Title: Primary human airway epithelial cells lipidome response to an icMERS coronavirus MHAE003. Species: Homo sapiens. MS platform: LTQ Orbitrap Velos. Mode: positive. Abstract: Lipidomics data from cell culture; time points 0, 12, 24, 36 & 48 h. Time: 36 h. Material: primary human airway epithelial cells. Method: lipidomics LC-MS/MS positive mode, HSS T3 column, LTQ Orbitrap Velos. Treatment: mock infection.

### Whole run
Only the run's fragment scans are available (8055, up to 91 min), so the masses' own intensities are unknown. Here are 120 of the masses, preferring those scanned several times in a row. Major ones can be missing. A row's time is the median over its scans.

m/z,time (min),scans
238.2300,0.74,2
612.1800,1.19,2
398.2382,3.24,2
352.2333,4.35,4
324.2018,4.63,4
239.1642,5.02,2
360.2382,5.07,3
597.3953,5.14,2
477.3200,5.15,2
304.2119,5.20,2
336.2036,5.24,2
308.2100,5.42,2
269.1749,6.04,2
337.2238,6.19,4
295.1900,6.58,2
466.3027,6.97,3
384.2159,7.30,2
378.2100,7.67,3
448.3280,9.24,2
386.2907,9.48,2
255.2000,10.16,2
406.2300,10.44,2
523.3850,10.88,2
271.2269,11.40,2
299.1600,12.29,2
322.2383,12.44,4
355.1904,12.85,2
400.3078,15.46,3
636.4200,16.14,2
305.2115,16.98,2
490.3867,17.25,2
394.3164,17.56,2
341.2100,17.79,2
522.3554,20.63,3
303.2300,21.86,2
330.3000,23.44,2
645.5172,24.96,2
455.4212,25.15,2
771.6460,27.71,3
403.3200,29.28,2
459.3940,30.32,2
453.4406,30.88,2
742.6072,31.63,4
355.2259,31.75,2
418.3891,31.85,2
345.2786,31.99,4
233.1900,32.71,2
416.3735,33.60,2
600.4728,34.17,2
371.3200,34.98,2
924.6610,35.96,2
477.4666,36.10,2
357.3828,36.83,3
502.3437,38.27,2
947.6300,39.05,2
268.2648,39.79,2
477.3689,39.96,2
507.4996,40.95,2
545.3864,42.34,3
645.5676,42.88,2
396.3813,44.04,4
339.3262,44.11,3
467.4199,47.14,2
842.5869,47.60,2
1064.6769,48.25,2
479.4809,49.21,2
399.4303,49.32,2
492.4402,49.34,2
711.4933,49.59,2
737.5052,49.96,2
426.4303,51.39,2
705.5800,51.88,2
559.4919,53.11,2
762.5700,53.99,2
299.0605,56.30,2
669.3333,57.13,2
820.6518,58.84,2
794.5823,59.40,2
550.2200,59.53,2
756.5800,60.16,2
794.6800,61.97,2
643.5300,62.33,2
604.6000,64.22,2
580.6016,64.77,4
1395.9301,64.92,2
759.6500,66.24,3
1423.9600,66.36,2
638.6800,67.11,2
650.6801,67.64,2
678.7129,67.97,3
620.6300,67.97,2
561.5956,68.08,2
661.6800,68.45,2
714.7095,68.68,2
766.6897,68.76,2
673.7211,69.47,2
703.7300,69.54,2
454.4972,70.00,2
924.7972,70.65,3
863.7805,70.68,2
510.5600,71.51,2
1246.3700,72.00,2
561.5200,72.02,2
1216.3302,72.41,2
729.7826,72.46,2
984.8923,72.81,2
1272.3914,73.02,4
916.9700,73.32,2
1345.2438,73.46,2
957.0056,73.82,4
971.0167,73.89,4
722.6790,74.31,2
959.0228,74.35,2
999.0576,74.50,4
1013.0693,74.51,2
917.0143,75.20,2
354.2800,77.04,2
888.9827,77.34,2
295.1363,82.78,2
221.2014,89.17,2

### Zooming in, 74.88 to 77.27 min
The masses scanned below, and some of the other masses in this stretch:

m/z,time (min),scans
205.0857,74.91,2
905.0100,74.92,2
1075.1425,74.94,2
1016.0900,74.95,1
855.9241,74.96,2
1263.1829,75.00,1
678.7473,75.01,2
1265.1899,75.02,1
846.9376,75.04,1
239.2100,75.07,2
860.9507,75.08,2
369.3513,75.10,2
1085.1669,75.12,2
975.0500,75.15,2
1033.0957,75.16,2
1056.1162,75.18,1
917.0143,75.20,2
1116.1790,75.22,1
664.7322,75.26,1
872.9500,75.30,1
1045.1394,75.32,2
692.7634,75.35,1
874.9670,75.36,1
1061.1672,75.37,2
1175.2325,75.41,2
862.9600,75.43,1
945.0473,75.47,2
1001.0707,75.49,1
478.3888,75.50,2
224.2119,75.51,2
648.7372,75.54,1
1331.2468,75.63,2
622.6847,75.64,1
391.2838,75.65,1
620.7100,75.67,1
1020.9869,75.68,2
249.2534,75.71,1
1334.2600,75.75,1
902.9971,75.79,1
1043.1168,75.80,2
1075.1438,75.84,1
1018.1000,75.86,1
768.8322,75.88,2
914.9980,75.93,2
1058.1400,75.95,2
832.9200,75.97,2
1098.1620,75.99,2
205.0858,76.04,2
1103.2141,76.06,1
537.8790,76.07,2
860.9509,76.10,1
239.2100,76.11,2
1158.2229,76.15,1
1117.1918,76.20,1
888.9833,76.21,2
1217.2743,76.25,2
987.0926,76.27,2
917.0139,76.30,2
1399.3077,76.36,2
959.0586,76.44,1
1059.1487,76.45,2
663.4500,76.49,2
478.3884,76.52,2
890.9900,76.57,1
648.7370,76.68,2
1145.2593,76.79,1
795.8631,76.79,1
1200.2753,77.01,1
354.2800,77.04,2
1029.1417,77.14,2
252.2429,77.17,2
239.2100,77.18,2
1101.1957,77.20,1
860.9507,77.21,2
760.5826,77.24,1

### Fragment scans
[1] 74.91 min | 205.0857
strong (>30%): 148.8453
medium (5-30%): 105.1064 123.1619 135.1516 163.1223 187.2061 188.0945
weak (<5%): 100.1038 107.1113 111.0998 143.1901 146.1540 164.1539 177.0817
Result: Tentative composition C12H13O3+. A better scan would help confirm this. Some main peaks are unassigned, so the spectrum may be mixed.

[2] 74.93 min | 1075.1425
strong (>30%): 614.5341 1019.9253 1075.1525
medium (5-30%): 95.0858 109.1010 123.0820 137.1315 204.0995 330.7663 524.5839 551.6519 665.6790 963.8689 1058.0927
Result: Fragments with one fitting formula: 109.1010 C8H13+, 95.0858 C7H11+.

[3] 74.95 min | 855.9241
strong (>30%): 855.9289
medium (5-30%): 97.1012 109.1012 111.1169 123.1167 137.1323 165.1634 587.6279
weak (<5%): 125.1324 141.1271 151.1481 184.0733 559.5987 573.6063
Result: Fragments with one fitting formula: 165.1634 C12H21+, 151.1481 C11H19+, 137.1323 C10H17+, 125.1324 C9H17+, 123.1167 C9H15+, 111.1169 C8H15+, 109.1012 C8H13+, 97.1012 C7H13+.

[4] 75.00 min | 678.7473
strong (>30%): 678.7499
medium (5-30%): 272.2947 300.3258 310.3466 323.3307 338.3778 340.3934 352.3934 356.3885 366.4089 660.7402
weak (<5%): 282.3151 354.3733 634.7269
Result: Formula candidates: C46H96NO+, score 0.87. Assuming C46H96NO+: assigned ions: 660.7402 C46H94N+, 366.4089 C25H52N+, 356.3885 C23H50NO+, 354.3733 C23H48NO+, 352.3934 C24H50N+, 340.3934 C23H50N+, 338.3778 C23H48N+, 323.3307 C22H43O+, 310.3466 C21H44N+, 300.3258 C19H42NO+, 282.3151 C19H40N+, 272.2947 C17H38NO+. Mass differences fit H2O to 660.7402.

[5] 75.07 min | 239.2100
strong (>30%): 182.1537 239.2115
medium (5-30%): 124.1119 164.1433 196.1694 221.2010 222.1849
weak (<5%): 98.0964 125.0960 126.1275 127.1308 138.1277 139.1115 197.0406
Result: Ion C14H27N2O+, likely [M+H]+ of C14H26N2O; structure open. Estimated probability 0.71.
Peaks: 98.0964 = C6H12N+ (loss of C8H15NO); 124.1119 = C8H14N+ (loss of C6H13NO); 125.0960 = C8H13O+ (loss of C6H14N2); 126.1275 = C8H16N+ (loss of C6H11NO); 138.1277 = C9H16N+ (loss of C5H11NO); 139.1115 = C9H15O+ (loss of C5H12N2); 164.1433 = C11H18N+ (loss of C3H9NO); 182.1537 = C11H20NO+ (loss of C3H7N); 196.1694 = C12H22NO+ (loss of C2H5N); 221.2010 = C14H25N2+ (loss of H2O); 222.1849 = C14H24NO+ (loss of NH3); 239.2115 = C14H27N2O+ precursor

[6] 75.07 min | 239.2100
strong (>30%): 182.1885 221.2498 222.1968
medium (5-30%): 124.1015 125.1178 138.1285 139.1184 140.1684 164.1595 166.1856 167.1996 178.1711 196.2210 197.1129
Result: Composition C14H27N2O+; not identified further. A better scan would help confirm this. Some main peaks are unassigned, so the spectrum may be mixed.

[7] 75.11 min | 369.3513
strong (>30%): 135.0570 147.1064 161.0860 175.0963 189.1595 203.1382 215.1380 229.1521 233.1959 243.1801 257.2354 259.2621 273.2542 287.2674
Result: Composition C27H45+; not identified further. A better scan would help confirm this. Some main peaks are unassigned, so the spectrum may be mixed.

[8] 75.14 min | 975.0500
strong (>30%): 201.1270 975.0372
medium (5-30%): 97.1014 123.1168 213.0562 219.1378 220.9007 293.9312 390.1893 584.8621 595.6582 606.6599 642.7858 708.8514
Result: Fragments with one fitting formula: 123.1168 C9H15+, 97.1014 C7H13+.

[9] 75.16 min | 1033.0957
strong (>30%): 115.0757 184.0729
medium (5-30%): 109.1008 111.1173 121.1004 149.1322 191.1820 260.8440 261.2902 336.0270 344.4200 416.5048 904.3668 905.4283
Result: Fragments with one fitting formula: 149.1322 C11H17+, 115.0757 C6H11O2+, 111.1173 C8H15+, 109.1008 C8H13+.

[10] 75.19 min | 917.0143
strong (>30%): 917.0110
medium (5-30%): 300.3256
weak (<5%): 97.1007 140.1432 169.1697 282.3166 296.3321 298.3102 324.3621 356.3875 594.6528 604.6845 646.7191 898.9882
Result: Fragments with one fitting formula: 169.1697 C10H21N2+, 140.1432 C9H18N+, 97.1007 C7H13+.

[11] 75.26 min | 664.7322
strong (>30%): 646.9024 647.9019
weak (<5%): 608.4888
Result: Reads as inorganic or metal-containing ion. Estimated probability 0.80.

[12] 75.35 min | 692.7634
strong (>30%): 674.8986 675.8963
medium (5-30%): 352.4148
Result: Reads as inorganic or metal-containing ion. A better scan would help confirm this. Estimated probability 0.78.

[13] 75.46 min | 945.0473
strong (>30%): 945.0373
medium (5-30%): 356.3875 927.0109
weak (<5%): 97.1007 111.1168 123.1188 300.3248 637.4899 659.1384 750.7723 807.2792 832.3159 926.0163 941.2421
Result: Fragments with one fitting formula: 111.1168 C8H15+, 97.1007 C7H13+.

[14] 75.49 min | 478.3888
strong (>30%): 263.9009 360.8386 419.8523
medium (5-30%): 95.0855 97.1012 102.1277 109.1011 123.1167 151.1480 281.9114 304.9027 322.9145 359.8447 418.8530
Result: Fragments with one fitting formula: 151.1480 C11H19+, 123.1167 C9H15+, 109.1011 C8H13+, 102.1277 C6H16N+, 97.1012 C7H13+, 95.0855 C7H11+.

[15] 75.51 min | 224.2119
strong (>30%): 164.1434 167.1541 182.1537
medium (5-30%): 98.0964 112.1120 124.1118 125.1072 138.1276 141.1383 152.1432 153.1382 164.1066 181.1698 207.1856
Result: Ion C13H26N3+, likely [M+H]+ of C13H25N3; structure open. Estimated probability 0.87.
Peaks: 98.0964 = C6H12N+ (loss of C7H14N2); 112.1120 = C7H14N+ (loss of C6H12N2); 124.1118 = C8H14N+ (loss of C5H12N2); 125.1072 = C7H13N2+ (loss of C6H13N); 138.1276 = C9H16N+ (loss of C4H10N2); 141.1383 = C8H17N2+ (loss of C5H9N); 152.1432 = C10H18N+ (loss of C3H8N2); 153.1382 = C9H17N2+ (loss of C4H9N); 164.1434 = C11H18N+ (loss of C2H8N2); 167.1541 = C10H19N2+ (loss of C3H7N); 181.1698 = C11H21N2+ (loss of C2H5N); 207.1856 = C13H23N2+ (loss of NH3)
Ranked candidates for C13H25N3 [M+H]+: CC(C)C1N2CC3(C)CN1CC(C)(C2)C3N, p=0.11; something else, p=0.89

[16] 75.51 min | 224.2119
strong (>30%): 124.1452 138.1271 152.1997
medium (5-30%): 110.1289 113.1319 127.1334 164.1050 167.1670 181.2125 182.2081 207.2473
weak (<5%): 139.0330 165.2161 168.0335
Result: Composition C13H26N3+; not identified further. A better scan would help confirm this. Some main peaks are unassigned, so the spectrum may be mixed.

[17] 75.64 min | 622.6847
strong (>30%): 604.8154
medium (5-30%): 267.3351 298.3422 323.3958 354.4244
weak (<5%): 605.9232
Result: Tentative composition C42H88NO+.

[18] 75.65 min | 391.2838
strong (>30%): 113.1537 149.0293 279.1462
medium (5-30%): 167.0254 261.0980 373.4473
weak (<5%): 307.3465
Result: Tentative composition C24H39O4+. A better scan would help confirm this. Some main peaks are unassigned, so the spectrum may be mixed.

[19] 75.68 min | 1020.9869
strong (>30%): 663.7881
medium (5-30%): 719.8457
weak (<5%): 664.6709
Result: Tentative composition C65H130NO6+.

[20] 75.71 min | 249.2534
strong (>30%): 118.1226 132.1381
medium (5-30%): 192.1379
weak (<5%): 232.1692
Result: Fragments with one fitting formula: 132.1381 C7H18NO+, 118.1226 C6H16NO+.

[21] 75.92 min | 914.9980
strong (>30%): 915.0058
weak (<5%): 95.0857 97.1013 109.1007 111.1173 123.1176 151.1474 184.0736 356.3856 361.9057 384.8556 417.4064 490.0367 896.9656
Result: Fragments with one fitting formula: 123.1176 C9H15+, 111.1173 C8H15+, 109.1007 C8H13+, 97.1013 C7H13+, 95.0857 C7H11+.

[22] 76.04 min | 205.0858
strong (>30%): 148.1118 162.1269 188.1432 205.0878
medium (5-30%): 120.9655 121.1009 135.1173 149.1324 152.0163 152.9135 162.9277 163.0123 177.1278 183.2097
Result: Composition C12H13O3+; not identified further. A better scan would help confirm this.

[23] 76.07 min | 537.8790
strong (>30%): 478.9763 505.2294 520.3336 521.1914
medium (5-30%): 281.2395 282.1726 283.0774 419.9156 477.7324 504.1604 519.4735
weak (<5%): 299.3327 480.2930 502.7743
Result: Reads as inorganic or metal-containing ion. A better scan would help confirm this. Estimated probability 0.78.

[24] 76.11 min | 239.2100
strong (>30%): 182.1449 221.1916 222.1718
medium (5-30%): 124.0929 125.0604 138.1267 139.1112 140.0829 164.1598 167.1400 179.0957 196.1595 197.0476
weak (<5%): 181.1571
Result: Composition C14H27N2O+; not identified further. A better scan would help confirm this. Some main peaks are unassigned, so the spectrum may be mixed.

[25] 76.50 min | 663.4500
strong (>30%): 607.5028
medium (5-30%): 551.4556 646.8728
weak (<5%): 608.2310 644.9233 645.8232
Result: Composition C42H64O4P+; not identified further. A better scan would help confirm this. Some main peaks are unassigned, so the spectrum may be mixed.

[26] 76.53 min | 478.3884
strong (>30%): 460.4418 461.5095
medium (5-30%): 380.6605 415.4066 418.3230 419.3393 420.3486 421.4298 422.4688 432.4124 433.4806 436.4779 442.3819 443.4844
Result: Tentative composition C29H52NO4+. Some main peaks are unassigned, so the spectrum may be mixed.

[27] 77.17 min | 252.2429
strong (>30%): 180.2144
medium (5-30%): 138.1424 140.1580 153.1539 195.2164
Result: Composition C15H30N3+; not identified further. A better scan would help confirm this. Some main peaks are unassigned, so the spectrum may be mixed.

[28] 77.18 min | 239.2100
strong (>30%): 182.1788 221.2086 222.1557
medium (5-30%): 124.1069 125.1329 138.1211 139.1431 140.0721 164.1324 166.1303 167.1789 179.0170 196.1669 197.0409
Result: Composition C14H27N2O+; not identified further. A better scan would help confirm this. Some main peaks are unassigned, so the spectrum may be mixed.

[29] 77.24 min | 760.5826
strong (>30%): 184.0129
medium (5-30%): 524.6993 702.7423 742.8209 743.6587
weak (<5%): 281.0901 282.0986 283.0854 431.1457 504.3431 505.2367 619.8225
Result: A weak lead: PC 34:1, C42H83NO8P, [M]+. Estimated probability 0.56.

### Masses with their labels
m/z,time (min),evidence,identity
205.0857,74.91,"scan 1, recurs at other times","tentatively C12H13O3+ (the spectrum may be mixed) (perhaps background, or a peak's tail)"
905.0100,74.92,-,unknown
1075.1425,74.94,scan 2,unknown
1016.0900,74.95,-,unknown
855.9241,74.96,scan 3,unknown
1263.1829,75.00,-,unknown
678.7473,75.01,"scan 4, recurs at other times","unknown (perhaps background, or a peak's tail)"
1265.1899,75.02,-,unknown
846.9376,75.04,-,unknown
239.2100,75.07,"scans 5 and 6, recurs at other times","probably C14H26N2O [M+H]+ (perhaps background, or a peak's tail)"
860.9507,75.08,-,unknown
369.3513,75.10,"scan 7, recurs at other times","probably C27H45+ (the spectrum may be mixed) (perhaps background, or a peak's tail)"
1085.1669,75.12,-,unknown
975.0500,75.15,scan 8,unknown
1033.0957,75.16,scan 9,unknown
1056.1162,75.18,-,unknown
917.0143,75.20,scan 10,unknown
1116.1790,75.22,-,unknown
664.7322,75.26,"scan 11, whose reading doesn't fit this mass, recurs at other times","unknown (perhaps background, or a peak's tail)"
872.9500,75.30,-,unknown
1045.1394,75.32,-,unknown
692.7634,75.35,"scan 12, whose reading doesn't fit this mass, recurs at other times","unknown (perhaps background, or a peak's tail)"
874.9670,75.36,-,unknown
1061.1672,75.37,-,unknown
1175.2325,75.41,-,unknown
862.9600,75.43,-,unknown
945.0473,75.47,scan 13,unknown
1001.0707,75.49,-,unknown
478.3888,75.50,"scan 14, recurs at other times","unknown (perhaps background, or a peak's tail)"
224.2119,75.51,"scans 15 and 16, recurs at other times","probably C13H25N3 [M+H]+ (perhaps background, or a peak's tail)"
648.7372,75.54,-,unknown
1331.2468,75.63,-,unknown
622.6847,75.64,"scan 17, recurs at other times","tentatively C42H88NO+ (perhaps background, or a peak's tail)"
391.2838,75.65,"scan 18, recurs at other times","tentatively C24H39O4+ (the spectrum may be mixed) (perhaps background, or a peak's tail)"
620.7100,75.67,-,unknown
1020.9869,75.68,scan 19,tentatively C65H130NO6+
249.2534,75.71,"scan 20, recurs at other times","unknown (perhaps background, or a peak's tail)"
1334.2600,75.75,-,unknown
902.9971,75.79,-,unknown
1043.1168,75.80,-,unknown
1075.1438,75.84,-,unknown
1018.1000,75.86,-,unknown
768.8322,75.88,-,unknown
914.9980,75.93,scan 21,unknown
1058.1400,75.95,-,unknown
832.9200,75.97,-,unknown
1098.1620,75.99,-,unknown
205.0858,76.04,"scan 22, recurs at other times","probably C12H13O3+ (perhaps background, or a peak's tail)"
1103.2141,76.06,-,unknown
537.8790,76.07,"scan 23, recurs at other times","probably an inorganic or metal-containing ion (perhaps background, or a peak's tail)"
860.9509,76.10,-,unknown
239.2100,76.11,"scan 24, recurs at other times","probably C14H27N2O+ (the spectrum may be mixed) (perhaps background, or a peak's tail)"
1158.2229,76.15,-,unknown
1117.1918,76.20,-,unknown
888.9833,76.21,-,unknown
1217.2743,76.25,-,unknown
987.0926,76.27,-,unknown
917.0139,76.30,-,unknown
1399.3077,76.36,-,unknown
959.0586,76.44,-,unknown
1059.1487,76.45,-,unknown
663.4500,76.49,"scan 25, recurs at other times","probably C42H64O4P+ (the spectrum may be mixed) (perhaps background, or a peak's tail)"
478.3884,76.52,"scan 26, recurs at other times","tentatively C29H52NO4+ (the spectrum may be mixed) (perhaps background, or a peak's tail)"
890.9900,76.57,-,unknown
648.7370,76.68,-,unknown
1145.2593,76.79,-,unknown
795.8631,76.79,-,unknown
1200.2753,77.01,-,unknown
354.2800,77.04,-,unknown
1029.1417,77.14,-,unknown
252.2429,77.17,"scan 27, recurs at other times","probably C15H30N3+ (the spectrum may be mixed) (perhaps background, or a peak's tail)"
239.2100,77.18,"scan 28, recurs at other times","probably C14H27N2O+ (the spectrum may be mixed) (perhaps background, or a peak's tail)"
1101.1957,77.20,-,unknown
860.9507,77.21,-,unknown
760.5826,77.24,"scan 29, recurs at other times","tentatively PC 34:1, C42H83NO8P [M]+ (perhaps background, or a peak's tail)"